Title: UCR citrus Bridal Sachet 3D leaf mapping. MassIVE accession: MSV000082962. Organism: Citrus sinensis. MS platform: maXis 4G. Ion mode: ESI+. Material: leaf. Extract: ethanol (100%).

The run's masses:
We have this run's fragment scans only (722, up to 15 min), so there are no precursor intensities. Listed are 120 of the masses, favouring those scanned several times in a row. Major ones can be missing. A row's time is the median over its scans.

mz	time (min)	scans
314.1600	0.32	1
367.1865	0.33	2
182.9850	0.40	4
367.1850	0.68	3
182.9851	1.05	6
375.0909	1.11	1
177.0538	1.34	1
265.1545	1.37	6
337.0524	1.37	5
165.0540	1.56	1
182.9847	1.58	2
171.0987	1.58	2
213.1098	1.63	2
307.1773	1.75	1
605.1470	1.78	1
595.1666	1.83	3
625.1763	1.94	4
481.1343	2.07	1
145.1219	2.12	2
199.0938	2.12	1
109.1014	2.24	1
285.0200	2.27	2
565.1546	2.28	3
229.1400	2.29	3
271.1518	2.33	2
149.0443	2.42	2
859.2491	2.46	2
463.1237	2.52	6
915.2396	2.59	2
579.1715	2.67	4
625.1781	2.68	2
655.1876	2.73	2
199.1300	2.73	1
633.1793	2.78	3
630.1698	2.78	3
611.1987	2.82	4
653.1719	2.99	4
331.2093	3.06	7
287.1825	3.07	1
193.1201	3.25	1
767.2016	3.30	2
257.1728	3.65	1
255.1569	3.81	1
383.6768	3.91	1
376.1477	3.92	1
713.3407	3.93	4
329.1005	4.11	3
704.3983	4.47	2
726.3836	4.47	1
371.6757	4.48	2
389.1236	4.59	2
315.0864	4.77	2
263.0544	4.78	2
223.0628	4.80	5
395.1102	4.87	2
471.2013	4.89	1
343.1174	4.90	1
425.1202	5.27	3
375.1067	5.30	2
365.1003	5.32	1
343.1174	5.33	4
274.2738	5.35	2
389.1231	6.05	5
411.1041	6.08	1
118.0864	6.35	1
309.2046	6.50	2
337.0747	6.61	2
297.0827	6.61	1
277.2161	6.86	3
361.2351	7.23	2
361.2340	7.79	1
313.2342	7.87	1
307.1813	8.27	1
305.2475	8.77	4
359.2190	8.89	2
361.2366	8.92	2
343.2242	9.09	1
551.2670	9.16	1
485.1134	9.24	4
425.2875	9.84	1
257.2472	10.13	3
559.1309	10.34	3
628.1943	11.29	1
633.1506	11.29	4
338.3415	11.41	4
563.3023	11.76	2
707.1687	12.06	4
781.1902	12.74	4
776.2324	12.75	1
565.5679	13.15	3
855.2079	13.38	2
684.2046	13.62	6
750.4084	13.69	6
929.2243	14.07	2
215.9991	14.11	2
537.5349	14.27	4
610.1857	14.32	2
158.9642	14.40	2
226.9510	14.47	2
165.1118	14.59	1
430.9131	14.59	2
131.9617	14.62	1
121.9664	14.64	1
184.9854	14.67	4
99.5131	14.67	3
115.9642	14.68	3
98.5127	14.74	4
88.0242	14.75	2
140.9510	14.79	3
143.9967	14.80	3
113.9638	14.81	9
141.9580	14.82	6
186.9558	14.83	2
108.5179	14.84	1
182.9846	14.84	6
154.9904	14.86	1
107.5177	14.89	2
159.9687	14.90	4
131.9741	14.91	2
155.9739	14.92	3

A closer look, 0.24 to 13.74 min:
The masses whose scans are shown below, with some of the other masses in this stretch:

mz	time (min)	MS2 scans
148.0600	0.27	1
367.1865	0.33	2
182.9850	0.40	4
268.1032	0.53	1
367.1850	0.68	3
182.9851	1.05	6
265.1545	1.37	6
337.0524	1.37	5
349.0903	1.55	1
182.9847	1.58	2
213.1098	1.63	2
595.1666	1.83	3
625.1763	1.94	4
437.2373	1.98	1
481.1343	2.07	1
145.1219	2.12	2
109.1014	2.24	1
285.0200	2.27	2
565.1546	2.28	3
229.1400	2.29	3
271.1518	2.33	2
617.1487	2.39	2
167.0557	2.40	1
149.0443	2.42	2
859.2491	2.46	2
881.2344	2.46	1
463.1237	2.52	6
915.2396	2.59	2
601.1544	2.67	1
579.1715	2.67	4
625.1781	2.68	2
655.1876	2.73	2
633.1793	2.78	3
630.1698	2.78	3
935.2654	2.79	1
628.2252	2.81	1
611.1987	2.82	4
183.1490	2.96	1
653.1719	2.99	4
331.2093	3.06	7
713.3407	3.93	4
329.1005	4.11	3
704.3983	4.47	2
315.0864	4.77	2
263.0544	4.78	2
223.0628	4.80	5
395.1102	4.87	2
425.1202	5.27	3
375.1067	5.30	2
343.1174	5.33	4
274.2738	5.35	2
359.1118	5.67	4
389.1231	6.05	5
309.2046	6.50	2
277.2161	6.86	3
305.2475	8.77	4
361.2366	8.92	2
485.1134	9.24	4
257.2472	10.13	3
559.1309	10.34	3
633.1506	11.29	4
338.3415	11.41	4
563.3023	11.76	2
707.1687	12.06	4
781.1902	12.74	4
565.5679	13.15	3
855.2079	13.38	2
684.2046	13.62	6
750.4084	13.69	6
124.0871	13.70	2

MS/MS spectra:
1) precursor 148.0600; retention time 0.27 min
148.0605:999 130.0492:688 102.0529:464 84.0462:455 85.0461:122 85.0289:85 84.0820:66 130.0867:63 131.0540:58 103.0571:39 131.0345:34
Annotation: Assigned ions: 131.0345 C5H7O4+, 130.0492 C5H8NO3+, 85.0289 C4H5O2+. Putatively glutamic acid (C5H9NO4, [M+H]+): NC(CCC(=O)O)C(=O)O. (Organic acids and derivatives / Carboxylic acids and derivatives)

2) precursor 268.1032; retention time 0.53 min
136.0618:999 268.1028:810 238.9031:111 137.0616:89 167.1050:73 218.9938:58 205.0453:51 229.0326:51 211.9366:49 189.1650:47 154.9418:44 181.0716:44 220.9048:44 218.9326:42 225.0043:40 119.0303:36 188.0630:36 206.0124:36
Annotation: Peaks explained: 181.0716 C7H9N4O2+, 136.0618 C5H6N5+. Ion C10H14N5O4+, likely [M+H]+ of C10H13N5O4; structure open. (p = 0.90). Class: Purine nucleosides.
Possible structures for C10H13N5O4 [M+H]+ (probability): Adenosine, Nc1ncnc2c1ncn2C1OC(CO)C(O)C1O 0.14; something else 0.86

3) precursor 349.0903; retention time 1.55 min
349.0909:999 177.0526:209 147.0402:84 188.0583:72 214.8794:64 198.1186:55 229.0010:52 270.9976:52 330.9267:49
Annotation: Composition C15H18NaO8+; not identified further. Another ion of the same compound would help confirm this. (p = 0.92)

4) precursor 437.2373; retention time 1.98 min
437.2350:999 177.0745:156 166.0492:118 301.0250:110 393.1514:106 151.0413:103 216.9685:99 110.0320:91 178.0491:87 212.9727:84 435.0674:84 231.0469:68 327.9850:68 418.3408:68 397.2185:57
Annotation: Composition C18H38NaO10+; not identified further. Another ion of the same compound would help confirm this.

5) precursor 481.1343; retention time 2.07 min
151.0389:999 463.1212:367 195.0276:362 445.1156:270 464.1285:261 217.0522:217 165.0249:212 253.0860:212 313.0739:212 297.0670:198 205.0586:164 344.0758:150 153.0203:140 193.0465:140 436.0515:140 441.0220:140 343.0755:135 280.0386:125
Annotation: Losses from the precursor: H2O to 463.1212. Tentative composition C22H25O12+. Another ion of the same compound would help confirm this. (p = 0.53)

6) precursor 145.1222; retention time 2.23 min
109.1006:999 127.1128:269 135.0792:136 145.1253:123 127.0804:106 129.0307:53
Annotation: Losses from the precursor: 2 H2O to 109.1006. Fragments: 127.1128 C8H15O+, 109.1006 C8H13+. Ion C8H17O2+, likely [M+H]+ of C8H16O2; structure open. (p = 0.89)

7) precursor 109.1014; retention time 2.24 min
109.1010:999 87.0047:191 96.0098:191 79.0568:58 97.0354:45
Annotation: Tentative composition C8H13+. A better scan would help confirm this.

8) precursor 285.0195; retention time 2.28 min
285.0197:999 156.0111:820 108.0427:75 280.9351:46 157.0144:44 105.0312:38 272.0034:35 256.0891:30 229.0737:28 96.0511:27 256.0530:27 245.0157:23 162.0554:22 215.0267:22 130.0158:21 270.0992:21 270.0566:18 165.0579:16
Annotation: Tentatively Sulfachloropyridazine, Nc1ccc(S(=O)(=O)Nc2ccc(Cl)nn2)cc1 (C10H9ClN4O2S, [M+H]+). (p = 0.63).
Possible structures for C10H9ClN4O2S [M+H]+ (probability): Sulfachloropyridazine, Nc1ccc(S(=O)(=O)Nc2ccc(Cl)nn2)cc1 0.63; something else 0.37

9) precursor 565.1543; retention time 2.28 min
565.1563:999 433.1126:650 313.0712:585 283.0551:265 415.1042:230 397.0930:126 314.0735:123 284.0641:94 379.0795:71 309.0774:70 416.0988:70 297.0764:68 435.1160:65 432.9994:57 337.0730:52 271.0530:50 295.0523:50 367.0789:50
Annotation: Losses from the precursor: C5H8O4 to 433.1126. Peaks explained: 433.1126 C21H21O10+, 313.0712 C17H13O6+, 297.0764 C17H13O5+. Ion C26H29O14+, likely [M+H]+ of C26H28O14; structure open. (p = 0.95).
Possible structures for C26H28O14 [M+H]+ (probability): Isovitexin 2''-O-arabinoside, O=c1cc(-c2ccc(O)cc2)oc2cc(O)c(C3OC(CO)C(O)C(O)C3OC3OCC(O)C(O)C3O)c(O)c12 0.10; O=c1cc(-c2ccc(O)cc2)oc2c(C3OC(CO)C(O)C(O)C3OC3OCC(O)C(O)C3O)c(O)cc(O)c12 0.06; O=c1cc(-c2ccc(O)cc2)oc2c(C3OC(CO)C(O)C(O)C3OC3OC(CO)C(O)C3O)c(O)cc(O)c12 0.04; something else 0.80

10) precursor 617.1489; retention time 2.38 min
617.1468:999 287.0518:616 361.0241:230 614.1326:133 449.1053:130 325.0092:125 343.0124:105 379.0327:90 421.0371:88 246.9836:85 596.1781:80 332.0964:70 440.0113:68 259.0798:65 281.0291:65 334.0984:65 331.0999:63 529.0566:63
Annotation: Tentative composition C27H30NaO15+. A better scan would help confirm this. (p = 0.76)

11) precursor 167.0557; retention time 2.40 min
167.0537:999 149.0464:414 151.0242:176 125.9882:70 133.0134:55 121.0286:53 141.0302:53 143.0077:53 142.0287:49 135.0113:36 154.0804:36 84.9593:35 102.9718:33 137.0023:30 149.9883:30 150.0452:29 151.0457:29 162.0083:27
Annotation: Tentative composition C5H11O6+. A better scan would help confirm this.

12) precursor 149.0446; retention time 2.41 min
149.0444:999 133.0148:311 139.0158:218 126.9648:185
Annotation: Tentative composition C5H9O5+. A better scan would help confirm this.

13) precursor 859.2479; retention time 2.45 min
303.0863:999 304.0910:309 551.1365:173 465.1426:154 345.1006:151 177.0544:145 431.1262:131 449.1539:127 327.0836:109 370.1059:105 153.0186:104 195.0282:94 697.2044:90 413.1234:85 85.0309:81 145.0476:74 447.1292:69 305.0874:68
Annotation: Fragment formulas: 551.1365 C25H27O14+, 345.1006 C11H21O12+, 303.0863 C16H15O6+. Ion C37H47O23+, likely [M+H]+ of C37H46O23; structure open. (p = 0.89) Class: Flavonoids.

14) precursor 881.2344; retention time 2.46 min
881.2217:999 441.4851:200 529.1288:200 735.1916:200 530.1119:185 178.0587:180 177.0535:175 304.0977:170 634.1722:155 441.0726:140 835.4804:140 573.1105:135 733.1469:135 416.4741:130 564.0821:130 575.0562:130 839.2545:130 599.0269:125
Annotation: Appears at about the same time as scan 13, and the two masses fit one molecule, C37H46O23, as [M+H]+ there and [M+Na]+ here. The ion is then C37H46NaO23+.

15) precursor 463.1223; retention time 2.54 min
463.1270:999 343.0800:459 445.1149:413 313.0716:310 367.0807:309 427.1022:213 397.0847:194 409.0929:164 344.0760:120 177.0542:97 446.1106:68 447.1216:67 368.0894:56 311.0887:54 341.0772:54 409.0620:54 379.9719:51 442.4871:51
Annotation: Assigned product ions: 445.1149 C22H21O10+, 427.1022 C22H19O9+, 409.0929 C22H17O8+, 367.0807 C20H15O7+, 343.0800 C18H15O7+, 313.0716 C17H13O6+. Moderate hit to Swertiajaponin, COc1cc2oc(-c3ccc(O)c(O)c3)cc(=O)c2c(O)c1C1OC(CO)C(O)C(O)C1O; C22H22O11 as [M+H]+. The formula is firmer than the structure. The spectrum does not separate it from Isoscoparin (COc1cc(-c2cc(=O)c3c(O)c(C4OC(CO)C(O)C(O)C4O)c(O)cc3o2)ccc1O). Class: Phenylpropanoids and polyketides / Flavonoids.

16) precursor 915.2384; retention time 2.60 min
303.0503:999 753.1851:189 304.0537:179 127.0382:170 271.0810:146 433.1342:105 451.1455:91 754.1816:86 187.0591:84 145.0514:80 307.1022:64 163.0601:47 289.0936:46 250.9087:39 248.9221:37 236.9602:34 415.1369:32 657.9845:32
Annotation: Losses from the precursor: C6H10O5 to 753.1851. Fragments: 303.0503 C15H11O7+, 271.0810 C12H15O7+, 127.0382 C6H7O3+. Ion C39H47O25+, likely [M+H]+ of C39H46O25; structure open. (p = 0.88)

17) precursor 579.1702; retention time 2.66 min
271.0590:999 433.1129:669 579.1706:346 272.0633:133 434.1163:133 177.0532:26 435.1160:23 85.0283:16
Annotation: Losses from the precursor: C6H10O4 to 433.1129. Fragments: 433.1129 C21H21O10+, 271.0590 C15H11O5+. Tentatively Isorhoifolin, CC1OC(OCC2OC(Oc3cc(O)c4c(=O)cc(-c5ccc(O)cc5)oc4c3)C(O)C(O)C2O)C(O)C(O)C1O or a related isomer (C27H30O14, [M+H]+). (p = 0.68)

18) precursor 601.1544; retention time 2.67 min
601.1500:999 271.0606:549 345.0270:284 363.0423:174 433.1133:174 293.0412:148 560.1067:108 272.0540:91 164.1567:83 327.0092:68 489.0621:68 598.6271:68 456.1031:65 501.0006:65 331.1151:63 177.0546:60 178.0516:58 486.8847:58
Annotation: Comes out with scan 17, and together they fit one molecule, C27H30O14, as [M+H]+ there and [M+Na]+ here. That would make the ion C27H30NaO14+.
Possible structures for C27H30O14 [M+Na]+ (probability): CC1OC(OCC2OC(Oc3cc(O)c4c(=O)c(O)c(-c5ccccc5)oc4c3)C(O)C(O)C2O)C(O)C(O)C1O 0.12; CC1OC(OCC2OC(Oc3c(O)cc4oc(-c5ccccc5)cc(=O)c4c3O)C(O)C(O)C2O)C(O)C(O)C1O 0.07; CC1OC(OCC2OC(Oc3ccc4oc(-c5ccc(O)cc5)cc(=O)c4c3O)C(O)C(O)C2O)C(O)C(O)C1O 0.06; 7,3',4'-Trihydroxyflavone 7-rutinoside, CC1OC(OCC2OC(Oc3ccc4c(=O)cc(-c5ccc(O)c(O)c5)oc4c3)C(O)C(O)C2O)C(O)C(O)C1O 0.04; something else 0.71

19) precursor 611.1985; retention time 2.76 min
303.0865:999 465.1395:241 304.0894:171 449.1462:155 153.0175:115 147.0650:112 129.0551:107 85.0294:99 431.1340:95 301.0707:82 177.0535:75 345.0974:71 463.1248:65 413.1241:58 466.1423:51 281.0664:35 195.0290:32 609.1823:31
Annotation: Fragment formulas: 465.1395 C22H25O11+, 303.0865 C16H15O6+, 153.0175 C7H5O4+. Putatively Hesperidin (C28H34O15, [M+H]+): COc1ccc(C2CC(=O)c3c(O)cc(OC4OC(COC5OC(C)C(O)C(O)C5O)C(O)C(O)C4O)cc3O2)cc1O Could also be Neohesperidin (COc1ccc(C2CC(=O)c3c(O)cc(OC4OC(CO)C(O)C(O)C4OC4OC(C)C(O)C(O)C4O)cc3O2)cc1O). Belongs to Phenylpropanoids and polyketides / Flavonoids.

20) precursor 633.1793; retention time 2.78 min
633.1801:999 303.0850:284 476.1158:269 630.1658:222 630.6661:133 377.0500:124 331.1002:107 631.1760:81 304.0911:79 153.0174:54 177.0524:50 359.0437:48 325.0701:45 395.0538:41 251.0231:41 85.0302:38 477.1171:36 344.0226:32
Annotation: Appears at about the same time as scan 19, and together they fit one molecule, C28H34O15, as [M+H]+ there and [M+Na]+ here. From this scan alone: Peaks explained: 395.0538 C15H16NaO11+, 153.0174 C7H5O4+. [M+Na]+ of C28H34O15; probably COc1cc(C2CC(=O)c3c(O)cc(OC4OC(CO)C(O)C(O)C4OC4OC(C)C(O)C(O)C4O)cc3O2)ccc1O or a near isomer. (p = 0.79)

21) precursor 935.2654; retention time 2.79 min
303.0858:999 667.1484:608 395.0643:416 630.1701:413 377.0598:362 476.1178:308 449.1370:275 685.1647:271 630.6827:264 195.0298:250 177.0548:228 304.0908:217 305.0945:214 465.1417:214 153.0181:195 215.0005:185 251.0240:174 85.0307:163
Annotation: Fragments: 449.1370 C29H21O5+, 395.0643 C10H19O16+, 305.0945 C23H13O+, 303.0858 C16H15O6+, 195.0298 C9H7O5+, 177.0548 C10H9O3+. Tentative composition C39H51O26+. (p = 0.78)

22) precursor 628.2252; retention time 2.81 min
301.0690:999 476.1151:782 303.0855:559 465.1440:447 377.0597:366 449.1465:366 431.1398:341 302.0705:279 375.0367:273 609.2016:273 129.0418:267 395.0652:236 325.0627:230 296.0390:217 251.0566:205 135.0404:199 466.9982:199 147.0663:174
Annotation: Appears at about the same time as scan 19, and together they fit one molecule, C28H34O15, as [M+H]+ there and [M+NH4]+ here. That would make the ion C28H38NO15+.

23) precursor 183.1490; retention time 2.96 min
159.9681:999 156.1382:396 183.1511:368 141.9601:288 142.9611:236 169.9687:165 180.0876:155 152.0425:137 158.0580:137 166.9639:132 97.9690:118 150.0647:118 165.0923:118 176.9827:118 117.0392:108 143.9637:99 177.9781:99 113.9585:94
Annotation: Losses from the precursor: HCN to 156.1382. Composition C10H19N2O+; not identified further. A better scan would help confirm this. Some main peaks are unassigned, so the spectrum may be mixed.

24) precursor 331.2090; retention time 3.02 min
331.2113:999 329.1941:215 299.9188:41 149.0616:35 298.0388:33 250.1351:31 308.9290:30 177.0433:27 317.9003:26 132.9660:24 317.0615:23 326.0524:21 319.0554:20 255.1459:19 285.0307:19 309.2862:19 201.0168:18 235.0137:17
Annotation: Composition C15H32NaO6+; not identified further. Another ion of the same compound would help confirm this.

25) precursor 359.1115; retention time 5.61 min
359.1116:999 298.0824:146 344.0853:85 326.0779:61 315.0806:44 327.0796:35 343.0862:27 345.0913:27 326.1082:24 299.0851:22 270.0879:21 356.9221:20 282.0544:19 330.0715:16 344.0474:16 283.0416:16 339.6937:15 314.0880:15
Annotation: Ion C19H19O7+, likely [M+H]+ of C19H18O7; structure open. (p = 0.90). Class: Flavonoids.
Possible structures for C19H18O7 [M+H]+ (probability): COc1cc(OC)c2c(=O)c(O)c(-c3ccc(OC)c(OC)c3)oc2c1 0.27; COc1cc(-c2cc(=O)c3c(O)c(C)c(O)cc3o2)cc(OC)c1OC 0.06; COc1cc(OC)cc(-c2oc3cc(OC)cc(OC)c3c(=O)c2O)c1 0.04; something else 0.63

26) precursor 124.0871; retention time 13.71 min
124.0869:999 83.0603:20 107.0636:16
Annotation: Composition C6H10N3+; not identified further. (p = 1.00)

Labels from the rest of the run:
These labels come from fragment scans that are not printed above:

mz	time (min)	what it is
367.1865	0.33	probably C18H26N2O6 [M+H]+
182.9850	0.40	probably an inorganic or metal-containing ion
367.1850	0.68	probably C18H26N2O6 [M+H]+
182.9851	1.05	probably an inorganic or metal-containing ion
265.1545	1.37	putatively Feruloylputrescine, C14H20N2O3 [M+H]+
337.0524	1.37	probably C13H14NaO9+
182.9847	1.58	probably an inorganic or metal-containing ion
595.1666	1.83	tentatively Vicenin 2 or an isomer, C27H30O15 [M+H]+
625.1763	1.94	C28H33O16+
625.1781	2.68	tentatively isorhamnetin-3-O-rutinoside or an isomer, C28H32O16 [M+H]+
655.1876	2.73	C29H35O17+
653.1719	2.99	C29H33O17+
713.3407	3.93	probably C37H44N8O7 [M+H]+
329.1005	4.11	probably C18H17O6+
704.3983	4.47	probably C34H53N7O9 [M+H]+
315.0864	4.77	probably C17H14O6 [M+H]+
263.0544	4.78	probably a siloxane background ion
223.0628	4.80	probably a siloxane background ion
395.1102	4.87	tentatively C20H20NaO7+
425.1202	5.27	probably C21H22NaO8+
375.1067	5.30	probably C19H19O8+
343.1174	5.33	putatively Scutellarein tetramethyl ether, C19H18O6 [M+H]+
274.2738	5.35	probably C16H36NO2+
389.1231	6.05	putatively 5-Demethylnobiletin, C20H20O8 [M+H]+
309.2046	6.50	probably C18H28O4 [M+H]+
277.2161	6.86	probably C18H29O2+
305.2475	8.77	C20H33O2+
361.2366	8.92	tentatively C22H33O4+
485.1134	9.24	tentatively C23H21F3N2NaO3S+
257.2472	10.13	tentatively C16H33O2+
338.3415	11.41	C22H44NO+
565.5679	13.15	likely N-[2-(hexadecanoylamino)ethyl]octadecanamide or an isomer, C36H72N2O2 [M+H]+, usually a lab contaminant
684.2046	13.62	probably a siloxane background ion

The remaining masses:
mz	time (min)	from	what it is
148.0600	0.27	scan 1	putatively glutamic acid, C5H9NO4 [M+H]+
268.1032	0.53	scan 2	probably C10H13N5O4 [M+H]+
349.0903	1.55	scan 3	probably C15H18NaO8+
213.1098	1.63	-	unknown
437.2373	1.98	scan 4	probably C18H38NaO10+
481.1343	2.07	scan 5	tentatively C22H25O12+
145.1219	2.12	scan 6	probably C8H16O2 [M+H]+
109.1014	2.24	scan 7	tentatively C8H13+
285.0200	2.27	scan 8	tentatively Sulfachloropyridazine, C10H9ClN4O2S [M+H]+, often an added standard
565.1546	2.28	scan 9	probably C26H28O14 [M+H]+
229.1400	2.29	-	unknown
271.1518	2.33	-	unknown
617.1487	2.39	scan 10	tentatively C27H30NaO15+
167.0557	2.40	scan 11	tentatively C5H11O6+
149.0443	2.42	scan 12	tentatively C5H9O5+
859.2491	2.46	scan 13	probably C37H46O23 [M+H]+
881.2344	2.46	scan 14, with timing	probably [M+Na]+ of the molecule that gives 859.2491 (C37H46O23)
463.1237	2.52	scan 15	tentatively Swertiajaponin or an isomer, C22H22O11 [M+H]+
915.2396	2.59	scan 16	probably C39H46O25 [M+H]+
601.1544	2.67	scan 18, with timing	probably [M+Na]+ of the molecule that gives 579.1715 (tentatively Isorhoifolin or an isomer)
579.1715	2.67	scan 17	tentatively Isorhoifolin or an isomer, C27H30O14 [M+H]+
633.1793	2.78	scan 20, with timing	likely COc1cc(C2CC(=O)c3c(O)cc(OC4OC(CO)C(O)C(O)C4OC4OC(C)C(O)C(O)C4O)cc3O2)ccc1O or an isomer, C28H34O15 [M+Na]+, though it may just be [M+Na]+ of the molecule that gives 611.1987 (putatively Hesperidin or an isomer)
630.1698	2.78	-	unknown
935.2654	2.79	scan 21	tentatively C39H51O26+
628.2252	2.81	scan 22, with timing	probably [M+NH4]+ of the molecule that gives 611.1987 (putatively Hesperidin or an isomer)
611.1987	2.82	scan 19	putatively Hesperidin or an isomer, C28H34O15 [M+H]+
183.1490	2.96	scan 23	probably C10H19N2O+ (the spectrum may be mixed)
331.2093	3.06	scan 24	probably C15H32NaO6+
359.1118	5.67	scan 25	probably C19H18O7 [M+H]+
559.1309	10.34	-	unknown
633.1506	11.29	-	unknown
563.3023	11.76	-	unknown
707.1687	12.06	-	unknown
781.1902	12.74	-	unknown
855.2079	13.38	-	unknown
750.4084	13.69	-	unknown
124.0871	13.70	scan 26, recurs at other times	C6H10N3+ (perhaps background, or a peak's tail)

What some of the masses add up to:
- At 2.46 min, 2 masses probably come from one molecule, C37H46O23: 859.2491 [M+H]+ and 881.2344 [M+Na]+.
- At 2.67 min, 2 masses probably come from one molecule, tentatively Isorhoifolin or an isomer (C27H30O14): 579.1715 [M+H]+ and 601.1544 [M+Na]+.
- At 2.82 min, 2 masses probably come from one molecule, putatively Hesperidin or an isomer (C28H34O15): 611.1987 [M+H]+ and 628.2252 [M+NH4]+.